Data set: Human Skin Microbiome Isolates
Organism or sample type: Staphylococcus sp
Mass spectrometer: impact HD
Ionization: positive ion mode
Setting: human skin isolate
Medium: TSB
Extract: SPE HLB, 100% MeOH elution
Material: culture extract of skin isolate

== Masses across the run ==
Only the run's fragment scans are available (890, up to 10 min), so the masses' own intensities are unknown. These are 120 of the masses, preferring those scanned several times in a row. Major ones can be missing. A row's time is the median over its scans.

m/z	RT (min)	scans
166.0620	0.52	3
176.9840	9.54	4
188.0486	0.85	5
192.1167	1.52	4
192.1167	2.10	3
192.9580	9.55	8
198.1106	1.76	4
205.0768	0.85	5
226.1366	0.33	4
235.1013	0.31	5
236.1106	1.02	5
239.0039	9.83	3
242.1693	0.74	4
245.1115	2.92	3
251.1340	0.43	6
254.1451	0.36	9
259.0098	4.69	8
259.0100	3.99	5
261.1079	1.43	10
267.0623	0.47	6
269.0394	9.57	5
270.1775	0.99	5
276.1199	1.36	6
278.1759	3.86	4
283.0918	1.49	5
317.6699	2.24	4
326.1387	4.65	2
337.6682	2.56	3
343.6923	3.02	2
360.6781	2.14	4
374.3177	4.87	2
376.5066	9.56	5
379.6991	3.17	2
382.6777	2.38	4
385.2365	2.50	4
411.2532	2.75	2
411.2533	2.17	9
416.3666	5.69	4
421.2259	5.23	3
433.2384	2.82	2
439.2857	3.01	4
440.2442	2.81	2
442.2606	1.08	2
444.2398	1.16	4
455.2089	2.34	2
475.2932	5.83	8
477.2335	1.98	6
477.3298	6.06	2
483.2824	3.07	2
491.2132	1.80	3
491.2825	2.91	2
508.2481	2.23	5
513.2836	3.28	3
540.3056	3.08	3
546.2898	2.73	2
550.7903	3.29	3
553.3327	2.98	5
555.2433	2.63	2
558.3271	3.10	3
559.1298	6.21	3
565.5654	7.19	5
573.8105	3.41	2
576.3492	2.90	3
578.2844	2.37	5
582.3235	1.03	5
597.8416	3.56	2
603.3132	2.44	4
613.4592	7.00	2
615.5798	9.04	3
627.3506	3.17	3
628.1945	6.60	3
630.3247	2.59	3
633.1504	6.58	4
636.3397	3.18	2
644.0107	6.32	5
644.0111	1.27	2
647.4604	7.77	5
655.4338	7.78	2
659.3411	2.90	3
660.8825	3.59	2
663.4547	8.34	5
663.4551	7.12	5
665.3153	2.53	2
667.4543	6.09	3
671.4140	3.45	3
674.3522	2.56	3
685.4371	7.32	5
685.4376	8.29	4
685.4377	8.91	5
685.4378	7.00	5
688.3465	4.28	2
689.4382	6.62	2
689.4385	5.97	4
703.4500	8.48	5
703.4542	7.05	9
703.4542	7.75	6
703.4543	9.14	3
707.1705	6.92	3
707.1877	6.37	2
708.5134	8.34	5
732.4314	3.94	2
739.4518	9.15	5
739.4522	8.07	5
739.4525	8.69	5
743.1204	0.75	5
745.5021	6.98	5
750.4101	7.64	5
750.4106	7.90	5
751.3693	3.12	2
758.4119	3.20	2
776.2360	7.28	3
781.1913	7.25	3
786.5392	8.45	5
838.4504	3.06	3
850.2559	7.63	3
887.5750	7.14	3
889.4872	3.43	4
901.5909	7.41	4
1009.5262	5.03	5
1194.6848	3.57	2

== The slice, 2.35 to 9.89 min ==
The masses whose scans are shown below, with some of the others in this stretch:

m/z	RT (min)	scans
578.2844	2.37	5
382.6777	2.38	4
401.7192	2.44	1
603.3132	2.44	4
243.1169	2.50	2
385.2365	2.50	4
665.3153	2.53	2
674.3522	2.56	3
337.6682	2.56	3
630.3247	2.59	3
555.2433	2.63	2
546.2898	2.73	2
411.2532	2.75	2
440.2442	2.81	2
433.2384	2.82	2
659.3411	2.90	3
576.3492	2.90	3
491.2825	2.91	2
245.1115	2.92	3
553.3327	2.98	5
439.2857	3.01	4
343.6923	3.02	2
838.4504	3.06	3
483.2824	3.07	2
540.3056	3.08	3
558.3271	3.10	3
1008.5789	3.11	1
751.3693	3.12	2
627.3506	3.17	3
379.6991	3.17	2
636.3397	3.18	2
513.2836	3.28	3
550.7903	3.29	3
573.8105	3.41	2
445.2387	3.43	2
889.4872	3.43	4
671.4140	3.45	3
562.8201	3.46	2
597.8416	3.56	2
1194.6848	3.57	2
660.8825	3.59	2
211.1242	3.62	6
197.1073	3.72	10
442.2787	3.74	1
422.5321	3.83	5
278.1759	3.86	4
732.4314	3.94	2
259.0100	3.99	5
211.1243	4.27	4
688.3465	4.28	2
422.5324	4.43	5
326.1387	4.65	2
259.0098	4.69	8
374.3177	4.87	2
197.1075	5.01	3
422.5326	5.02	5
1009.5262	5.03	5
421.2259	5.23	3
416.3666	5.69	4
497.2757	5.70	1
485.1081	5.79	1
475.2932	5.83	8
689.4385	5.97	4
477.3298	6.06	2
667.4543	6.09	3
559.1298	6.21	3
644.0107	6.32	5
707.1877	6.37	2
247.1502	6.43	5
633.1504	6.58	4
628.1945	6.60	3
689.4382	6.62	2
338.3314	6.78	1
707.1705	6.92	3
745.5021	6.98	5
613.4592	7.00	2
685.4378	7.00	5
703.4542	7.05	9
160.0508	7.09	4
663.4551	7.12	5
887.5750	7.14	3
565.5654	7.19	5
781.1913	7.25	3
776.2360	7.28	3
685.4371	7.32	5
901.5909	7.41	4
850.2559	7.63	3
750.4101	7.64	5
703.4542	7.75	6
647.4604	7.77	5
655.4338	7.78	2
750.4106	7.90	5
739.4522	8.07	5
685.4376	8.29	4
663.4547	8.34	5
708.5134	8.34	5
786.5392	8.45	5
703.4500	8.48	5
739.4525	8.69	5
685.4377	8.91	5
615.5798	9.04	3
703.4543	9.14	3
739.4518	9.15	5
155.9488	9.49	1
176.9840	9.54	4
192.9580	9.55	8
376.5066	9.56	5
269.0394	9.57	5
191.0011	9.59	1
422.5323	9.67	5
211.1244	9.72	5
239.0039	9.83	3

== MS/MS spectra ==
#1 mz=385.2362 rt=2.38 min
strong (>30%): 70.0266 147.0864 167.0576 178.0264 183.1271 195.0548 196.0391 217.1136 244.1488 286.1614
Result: Formula: undetermined. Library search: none.

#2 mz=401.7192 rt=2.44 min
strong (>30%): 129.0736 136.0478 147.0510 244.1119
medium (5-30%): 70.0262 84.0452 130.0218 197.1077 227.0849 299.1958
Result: Formula: undetermined. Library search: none.

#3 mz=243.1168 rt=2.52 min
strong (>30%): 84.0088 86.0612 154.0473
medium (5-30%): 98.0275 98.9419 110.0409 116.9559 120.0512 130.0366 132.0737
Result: Formula: undetermined. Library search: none.

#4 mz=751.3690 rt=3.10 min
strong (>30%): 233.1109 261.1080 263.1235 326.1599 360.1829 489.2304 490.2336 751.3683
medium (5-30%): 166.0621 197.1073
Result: Best ion formula, uncertain: C38H51N6O10+. This spectrum alone may not be enough to confirm it.
Chance of each structure for C38H50N6O10 [M+H]+: CC(C)C(NC(=O)C1CCCN1C(=O)C(N)Cc1ccc(O)cc1)C(=O)NC(CCC(=O)O)C(=O)N1CCCC1C(=O)NC(Cc1ccccc1)C(=O)O (49%); something else (51%)
Peaks: 751.3683: C38H51N6O10+ precursor; 489.2304: C19H33N6O9+; 326.1599: C16H24NO6+; 263.1235: C10H19N2O6+; 261.1080: C10H17N2O6+; 197.1073: C13H13N2+; 166.0621: C9H10O3+•

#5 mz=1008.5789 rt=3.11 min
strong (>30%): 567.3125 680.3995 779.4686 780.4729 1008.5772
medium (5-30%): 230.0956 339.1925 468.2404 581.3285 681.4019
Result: [M+H]+ of C46H77N11O14; a weak lead is CCC(C)C(NC(=O)C(CCC(=O)O)NC(=O)C(CC(C)C)NC(=O)C(CCC(N)=O)NC(=O)C1CCCN1C(=O)C(N)C(C)C)C(=O)NC(C(=O)N1CCCC1C(=O)NC(CC(N)=O)C(=O)O)C(C)C or something close to it. A better scan would help confirm this.

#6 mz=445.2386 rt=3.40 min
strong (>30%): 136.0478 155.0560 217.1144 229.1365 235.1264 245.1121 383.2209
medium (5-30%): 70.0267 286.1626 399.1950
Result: Probably not a sample metabolite as such: magnesium adduct ion, MgC17H38N2O8Na+.

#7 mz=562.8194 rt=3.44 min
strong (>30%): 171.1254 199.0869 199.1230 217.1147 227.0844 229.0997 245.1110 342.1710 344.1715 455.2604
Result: Formula: undetermined. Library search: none.

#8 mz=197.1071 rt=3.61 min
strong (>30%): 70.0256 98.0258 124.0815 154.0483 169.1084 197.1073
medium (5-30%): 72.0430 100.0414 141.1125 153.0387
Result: Formula: undetermined. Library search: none.

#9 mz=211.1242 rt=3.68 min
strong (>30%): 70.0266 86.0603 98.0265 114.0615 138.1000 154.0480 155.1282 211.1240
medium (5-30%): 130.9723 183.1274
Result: Formula: undetermined. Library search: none.

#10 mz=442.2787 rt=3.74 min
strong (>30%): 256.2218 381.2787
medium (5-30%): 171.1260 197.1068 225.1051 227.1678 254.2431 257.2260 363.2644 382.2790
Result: Tentative formulas, best first: C27H40NO2S+ 0.08. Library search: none.

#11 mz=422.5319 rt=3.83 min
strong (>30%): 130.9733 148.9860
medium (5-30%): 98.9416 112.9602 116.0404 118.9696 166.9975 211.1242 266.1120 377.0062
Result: Likely inorganic or metal-containing ion.

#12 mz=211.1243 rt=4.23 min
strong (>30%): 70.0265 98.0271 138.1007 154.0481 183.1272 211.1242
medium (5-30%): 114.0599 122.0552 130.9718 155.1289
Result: Formula: undetermined. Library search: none.

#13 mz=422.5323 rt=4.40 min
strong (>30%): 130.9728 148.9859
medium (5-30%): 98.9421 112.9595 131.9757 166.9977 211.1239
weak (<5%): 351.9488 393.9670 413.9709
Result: Likely inorganic or metal-containing ion.

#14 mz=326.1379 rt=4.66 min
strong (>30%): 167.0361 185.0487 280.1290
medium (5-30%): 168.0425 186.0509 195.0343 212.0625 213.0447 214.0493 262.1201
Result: Likely formula C19H19NO4 ([M+H]+, ion C19H20NO4+).

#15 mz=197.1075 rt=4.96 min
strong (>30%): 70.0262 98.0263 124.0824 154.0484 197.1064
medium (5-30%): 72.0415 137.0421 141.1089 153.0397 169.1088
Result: Formula: undetermined. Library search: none.

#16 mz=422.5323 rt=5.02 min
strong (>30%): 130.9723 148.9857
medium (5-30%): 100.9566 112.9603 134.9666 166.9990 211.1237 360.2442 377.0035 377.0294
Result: Likely inorganic or metal-containing ion.

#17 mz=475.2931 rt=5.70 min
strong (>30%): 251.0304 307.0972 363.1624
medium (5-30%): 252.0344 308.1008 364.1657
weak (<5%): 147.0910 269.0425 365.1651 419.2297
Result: Best ion formula, uncertain: C26H35N8O+. Another ion of the same compound would help confirm this. Much of the strong signal is not assigned to this ion.

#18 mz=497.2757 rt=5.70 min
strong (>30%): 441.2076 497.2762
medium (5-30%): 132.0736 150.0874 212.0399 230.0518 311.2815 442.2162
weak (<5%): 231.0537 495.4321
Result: Best ion formula, uncertain: C26H34N8NaO+. A better scan would help confirm this.

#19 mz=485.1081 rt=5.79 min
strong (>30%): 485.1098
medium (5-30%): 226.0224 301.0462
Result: Likely siloxane background ion. A better scan would help confirm this.

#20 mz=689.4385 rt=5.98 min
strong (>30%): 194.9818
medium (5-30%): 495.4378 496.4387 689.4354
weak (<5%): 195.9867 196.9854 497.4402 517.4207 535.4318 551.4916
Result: Best ion formula, uncertain: C34H67NaO10P+.
Peaks: 689.4354: C34H67NaO10P+ precursor; 495.4378: C29H60NaO4+

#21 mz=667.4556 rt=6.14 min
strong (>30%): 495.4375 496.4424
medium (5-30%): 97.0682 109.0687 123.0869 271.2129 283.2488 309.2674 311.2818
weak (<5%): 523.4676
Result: Best ion formula, uncertain: C34H68O10P+. A better scan would help confirm this.

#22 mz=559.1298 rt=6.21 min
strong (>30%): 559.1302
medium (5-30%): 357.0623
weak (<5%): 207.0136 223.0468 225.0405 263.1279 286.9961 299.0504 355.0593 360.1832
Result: Best ion formula, uncertain: C26H25ClN6NaO3S+. A better scan would help confirm this.
Chance of each structure for C26H25ClN6O3S [M+Na]+: N#CCCN(C1CCCC1)S(=O)(=O)c1ccc(Nc2ncc3c(n2)-c2ccc(Cl)cc2NC(=O)C3)cc1 (8%); [C-]#[N+]CCN(C1CCCC1)S(=O)(=O)c1ccc(Nc2ncc3c(n2)-c2ccc(Cl)cc2NC(=O)C3)cc1 (3%); something else (89%)
Peaks: 559.1302: C26H25ClN6NaO3S+ precursor; 360.1832: C23H24N2O2+•

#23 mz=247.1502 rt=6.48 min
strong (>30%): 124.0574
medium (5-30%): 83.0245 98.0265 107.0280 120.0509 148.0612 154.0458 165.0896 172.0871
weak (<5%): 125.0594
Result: Formula: undetermined. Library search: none.

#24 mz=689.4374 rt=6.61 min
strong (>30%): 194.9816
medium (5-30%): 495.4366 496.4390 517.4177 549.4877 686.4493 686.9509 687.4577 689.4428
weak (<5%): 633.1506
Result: Best ion formula, uncertain: C34H67NaO10P+.

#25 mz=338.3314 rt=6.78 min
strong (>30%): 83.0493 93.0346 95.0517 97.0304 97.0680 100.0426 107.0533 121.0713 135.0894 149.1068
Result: Fragments with one fitting formula: 83.0493 C5H7O+. Formula: undetermined. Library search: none.

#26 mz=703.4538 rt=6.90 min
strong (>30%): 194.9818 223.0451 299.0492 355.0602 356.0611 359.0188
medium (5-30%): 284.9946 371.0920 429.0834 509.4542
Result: Best ion formula, uncertain: C35H69NaO10P+. Another ion of the same compound would help confirm this.

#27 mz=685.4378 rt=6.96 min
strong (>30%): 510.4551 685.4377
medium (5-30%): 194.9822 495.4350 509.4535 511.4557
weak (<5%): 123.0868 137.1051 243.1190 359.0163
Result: Ion formula C42H63NaO4P+; adduct and structure open. Another ion of the same compound would help confirm this.

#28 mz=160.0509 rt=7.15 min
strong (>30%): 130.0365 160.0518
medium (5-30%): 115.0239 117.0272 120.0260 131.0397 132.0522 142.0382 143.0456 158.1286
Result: Formula: undetermined. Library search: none.

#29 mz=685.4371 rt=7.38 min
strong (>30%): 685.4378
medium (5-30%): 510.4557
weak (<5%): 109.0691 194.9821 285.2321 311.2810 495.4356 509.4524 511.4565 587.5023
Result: Best ion formula, uncertain: C37H67O7P2+. A better scan would help confirm this.
Peaks: 685.4378: C37H67O7P2+ precursor; 194.9821: CH9O7P2+

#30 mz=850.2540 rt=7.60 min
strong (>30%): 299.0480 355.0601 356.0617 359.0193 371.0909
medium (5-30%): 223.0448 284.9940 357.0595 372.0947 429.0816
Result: Best ion formula, uncertain: C42H44NO18+. Another ion of the same compound would help confirm this.
Peaks: 429.0816: C21H17O10+; 371.0909: C23H15O5+; 357.0595: C18H13O8+; 223.0448: C7H11O8+

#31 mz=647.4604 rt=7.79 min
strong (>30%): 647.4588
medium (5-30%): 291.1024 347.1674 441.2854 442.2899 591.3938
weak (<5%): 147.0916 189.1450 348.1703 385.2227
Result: Ion formula C42H64O3P+; adduct and structure open. A better scan would help confirm this.

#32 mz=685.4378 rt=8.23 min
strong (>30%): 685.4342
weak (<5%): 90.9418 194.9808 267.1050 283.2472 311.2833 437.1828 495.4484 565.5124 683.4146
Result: Ion formula C42H63NaO4P+; adduct and structure open. Another ion of the same compound would help confirm this.

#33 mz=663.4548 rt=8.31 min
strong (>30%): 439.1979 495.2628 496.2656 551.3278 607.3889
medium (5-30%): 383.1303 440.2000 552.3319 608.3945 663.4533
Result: [M+H]+ of Tris(2,4-di-tert-butylphenyl)phosphate (C42H63O4P); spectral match. CC(C)(C)c1ccc(OP(=O)(Oc2ccc(C(C)(C)C)cc2C(C)(C)C)Oc2ccc(C(C)(C)C)cc2C(C)(C)C)c(C(C)(C)C)c1 Regioisomers cannot be ruled out by MS2.
Peaks: 551.3278: C34H48O4P+

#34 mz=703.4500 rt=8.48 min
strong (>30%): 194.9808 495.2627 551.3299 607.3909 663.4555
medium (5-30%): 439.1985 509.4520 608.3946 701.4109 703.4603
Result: Best ion formula, uncertain: C42H65NaO5P+. A better scan would help confirm this.
Peaks: 663.4555: C42H64O4P+ (loss of HNaO); 607.3909: C38H56O4P+ (loss of C4H9NaO); 551.3299: C34H48O4P+; 495.2627: C28H41NaO4P+; 194.9808: C6H5NaO4P+

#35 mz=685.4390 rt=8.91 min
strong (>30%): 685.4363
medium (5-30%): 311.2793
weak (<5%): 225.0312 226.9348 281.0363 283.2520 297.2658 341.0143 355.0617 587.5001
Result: Best ion formula, uncertain: C42H63NaO4P+. Another ion of the same compound would help confirm this.

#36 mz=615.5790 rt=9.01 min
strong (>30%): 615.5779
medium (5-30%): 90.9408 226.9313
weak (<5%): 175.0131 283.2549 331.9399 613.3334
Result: Likely inorganic or metal-containing ion. A better scan would help confirm this.

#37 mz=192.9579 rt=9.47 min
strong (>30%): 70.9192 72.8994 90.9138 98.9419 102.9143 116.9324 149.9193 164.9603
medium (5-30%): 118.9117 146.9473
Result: Likely inorganic or metal-containing ion.

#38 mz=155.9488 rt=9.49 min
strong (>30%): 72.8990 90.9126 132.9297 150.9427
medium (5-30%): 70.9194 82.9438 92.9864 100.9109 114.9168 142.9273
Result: Likely inorganic or metal-containing ion.

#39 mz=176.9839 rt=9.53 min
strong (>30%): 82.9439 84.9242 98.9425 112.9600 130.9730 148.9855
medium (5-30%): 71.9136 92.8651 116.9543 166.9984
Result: Likely inorganic or metal-containing ion.

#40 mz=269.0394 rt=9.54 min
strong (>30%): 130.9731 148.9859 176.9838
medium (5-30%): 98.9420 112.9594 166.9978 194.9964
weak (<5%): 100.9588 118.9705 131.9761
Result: Likely inorganic or metal-containing ion.

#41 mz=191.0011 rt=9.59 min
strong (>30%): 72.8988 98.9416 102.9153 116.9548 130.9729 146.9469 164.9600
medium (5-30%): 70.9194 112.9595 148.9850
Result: Likely inorganic or metal-containing ion.

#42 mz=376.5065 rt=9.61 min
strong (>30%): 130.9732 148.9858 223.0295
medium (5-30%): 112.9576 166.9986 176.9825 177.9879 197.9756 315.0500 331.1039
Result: Likely inorganic or metal-containing ion. A better scan would help confirm this.

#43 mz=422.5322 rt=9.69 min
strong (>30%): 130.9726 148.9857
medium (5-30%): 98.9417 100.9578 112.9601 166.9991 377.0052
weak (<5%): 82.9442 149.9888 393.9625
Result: Likely inorganic or metal-containing ion.

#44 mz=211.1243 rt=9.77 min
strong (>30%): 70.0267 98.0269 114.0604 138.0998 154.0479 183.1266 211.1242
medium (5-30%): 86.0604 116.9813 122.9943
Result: Formula: undetermined. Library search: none.

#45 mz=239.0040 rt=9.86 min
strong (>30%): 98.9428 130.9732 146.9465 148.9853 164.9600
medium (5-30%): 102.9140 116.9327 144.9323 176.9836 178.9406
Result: Likely inorganic or metal-containing ion.

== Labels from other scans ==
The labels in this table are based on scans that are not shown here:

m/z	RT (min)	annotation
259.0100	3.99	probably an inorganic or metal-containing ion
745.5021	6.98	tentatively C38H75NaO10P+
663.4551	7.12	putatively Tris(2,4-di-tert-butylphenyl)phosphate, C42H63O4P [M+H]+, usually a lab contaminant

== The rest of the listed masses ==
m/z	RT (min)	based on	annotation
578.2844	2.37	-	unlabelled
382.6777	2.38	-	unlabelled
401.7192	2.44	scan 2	unlabelled
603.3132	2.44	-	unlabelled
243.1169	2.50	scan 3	unlabelled
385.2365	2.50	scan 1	unlabelled
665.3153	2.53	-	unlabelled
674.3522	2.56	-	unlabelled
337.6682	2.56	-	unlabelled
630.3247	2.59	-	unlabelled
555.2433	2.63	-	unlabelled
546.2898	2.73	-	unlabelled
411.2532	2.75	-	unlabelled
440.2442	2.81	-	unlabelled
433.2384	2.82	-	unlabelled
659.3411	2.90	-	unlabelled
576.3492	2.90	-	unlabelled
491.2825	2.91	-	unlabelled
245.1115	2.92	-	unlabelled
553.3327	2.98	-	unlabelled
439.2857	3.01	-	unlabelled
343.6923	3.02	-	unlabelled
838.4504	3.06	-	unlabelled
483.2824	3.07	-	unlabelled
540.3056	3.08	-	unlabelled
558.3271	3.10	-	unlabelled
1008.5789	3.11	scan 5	tentatively CCC(C)C(NC(=O)C(CCC(=O)O)NC(=O)C(CC(C)C)NC(=O)C(CCC(N)=O)NC(=O)C1CCCN1C(=O)C(N)C(C)C)C(=O)NC(C(=O)N1CCCC1C(=O)NC(CC(N)=O)C(=O)O)C(C)C or an isomer, C46H77N11O14 [M+H]+
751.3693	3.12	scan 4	tentatively C38H51N6O10+
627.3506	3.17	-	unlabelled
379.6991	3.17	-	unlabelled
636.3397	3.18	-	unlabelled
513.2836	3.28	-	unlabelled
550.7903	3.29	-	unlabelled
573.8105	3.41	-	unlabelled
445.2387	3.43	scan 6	probably a magnesium adduct ion
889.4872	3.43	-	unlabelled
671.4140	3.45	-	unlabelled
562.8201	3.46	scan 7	unlabelled
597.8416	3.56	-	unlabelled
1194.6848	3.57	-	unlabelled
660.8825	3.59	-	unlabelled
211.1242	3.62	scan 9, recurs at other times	unlabelled (perhaps background, or a peak's tail)
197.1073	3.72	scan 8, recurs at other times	unlabelled (perhaps background, or a peak's tail)
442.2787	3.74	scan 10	unlabelled
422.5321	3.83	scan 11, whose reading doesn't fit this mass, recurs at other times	unlabelled (perhaps background, or a peak's tail)
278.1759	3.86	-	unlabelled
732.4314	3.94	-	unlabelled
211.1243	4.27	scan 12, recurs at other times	unlabelled (perhaps background, or a peak's tail)
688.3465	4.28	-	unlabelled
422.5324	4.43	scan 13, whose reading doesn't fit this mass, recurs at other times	unlabelled (perhaps background, or a peak's tail)
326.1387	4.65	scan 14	probably C19H19NO4 [M+H]+
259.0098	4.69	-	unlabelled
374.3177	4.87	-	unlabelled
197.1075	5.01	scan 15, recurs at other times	unlabelled (perhaps background, or a peak's tail)
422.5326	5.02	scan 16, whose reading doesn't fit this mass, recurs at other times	unlabelled (perhaps background, or a peak's tail)
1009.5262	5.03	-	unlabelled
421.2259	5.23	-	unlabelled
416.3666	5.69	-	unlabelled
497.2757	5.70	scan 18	tentatively C26H34N8NaO+
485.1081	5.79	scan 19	probably a siloxane background ion
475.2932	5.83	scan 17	tentatively C26H35N8O+ (the spectrum may be mixed)
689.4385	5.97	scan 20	tentatively C34H67NaO10P+
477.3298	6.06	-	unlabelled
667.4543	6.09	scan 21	tentatively C34H68O10P+
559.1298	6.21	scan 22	tentatively C26H25ClN6NaO3S+
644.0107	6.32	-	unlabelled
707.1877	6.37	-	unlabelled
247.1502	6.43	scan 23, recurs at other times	unlabelled (perhaps background, or a peak's tail)
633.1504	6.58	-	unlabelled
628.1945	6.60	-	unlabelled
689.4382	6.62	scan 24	tentatively C34H67NaO10P+
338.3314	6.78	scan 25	unlabelled
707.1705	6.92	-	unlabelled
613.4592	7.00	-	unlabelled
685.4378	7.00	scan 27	probably C42H63NaO4P+
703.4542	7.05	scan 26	tentatively C35H69NaO10P+
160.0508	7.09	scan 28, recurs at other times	unlabelled (perhaps background, or a peak's tail)
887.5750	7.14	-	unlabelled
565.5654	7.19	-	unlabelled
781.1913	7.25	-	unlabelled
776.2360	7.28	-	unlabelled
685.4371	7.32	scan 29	tentatively C37H67O7P2+
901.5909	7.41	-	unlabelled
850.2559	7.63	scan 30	tentatively C42H44NO18+
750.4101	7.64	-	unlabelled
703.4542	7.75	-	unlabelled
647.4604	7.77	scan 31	probably C42H64O3P+
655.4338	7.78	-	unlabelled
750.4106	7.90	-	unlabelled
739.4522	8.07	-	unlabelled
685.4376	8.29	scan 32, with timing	probably [M+Na]+ of the molecule that gives 663.4547 (putatively Tris(2,4-di-tert-butylphenyl)phosphate), usually a lab contaminant
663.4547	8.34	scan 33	putatively Tris(2,4-di-tert-butylphenyl)phosphate, C42H63O4P [M+H]+, usually a lab contaminant
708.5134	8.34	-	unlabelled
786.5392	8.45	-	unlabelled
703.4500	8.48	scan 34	tentatively C42H65NaO5P+
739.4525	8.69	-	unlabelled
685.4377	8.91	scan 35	tentatively C42H63NaO4P+
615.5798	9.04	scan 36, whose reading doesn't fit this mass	unlabelled
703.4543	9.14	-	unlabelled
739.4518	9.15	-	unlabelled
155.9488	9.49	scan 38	probably an inorganic or metal-containing ion
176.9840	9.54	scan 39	probably an inorganic or metal-containing ion
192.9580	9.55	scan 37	probably an inorganic or metal-containing ion
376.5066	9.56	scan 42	probably an inorganic or metal-containing ion
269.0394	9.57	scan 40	probably an inorganic or metal-containing ion
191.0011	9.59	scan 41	probably an inorganic or metal-containing ion
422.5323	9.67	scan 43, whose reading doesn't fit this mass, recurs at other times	unlabelled (perhaps background, or a peak's tail)
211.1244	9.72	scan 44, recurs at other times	unlabelled (perhaps background, or a peak's tail)
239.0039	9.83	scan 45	probably an inorganic or metal-containing ion

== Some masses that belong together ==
- At 8.34 min, 2 masses probably come from one molecule, putatively Tris(2,4-di-tert-butylphenyl)phosphate (C42H63O4P), usually a lab contaminant: 663.4547 [M+H]+ and 685.4376 [M+Na]+.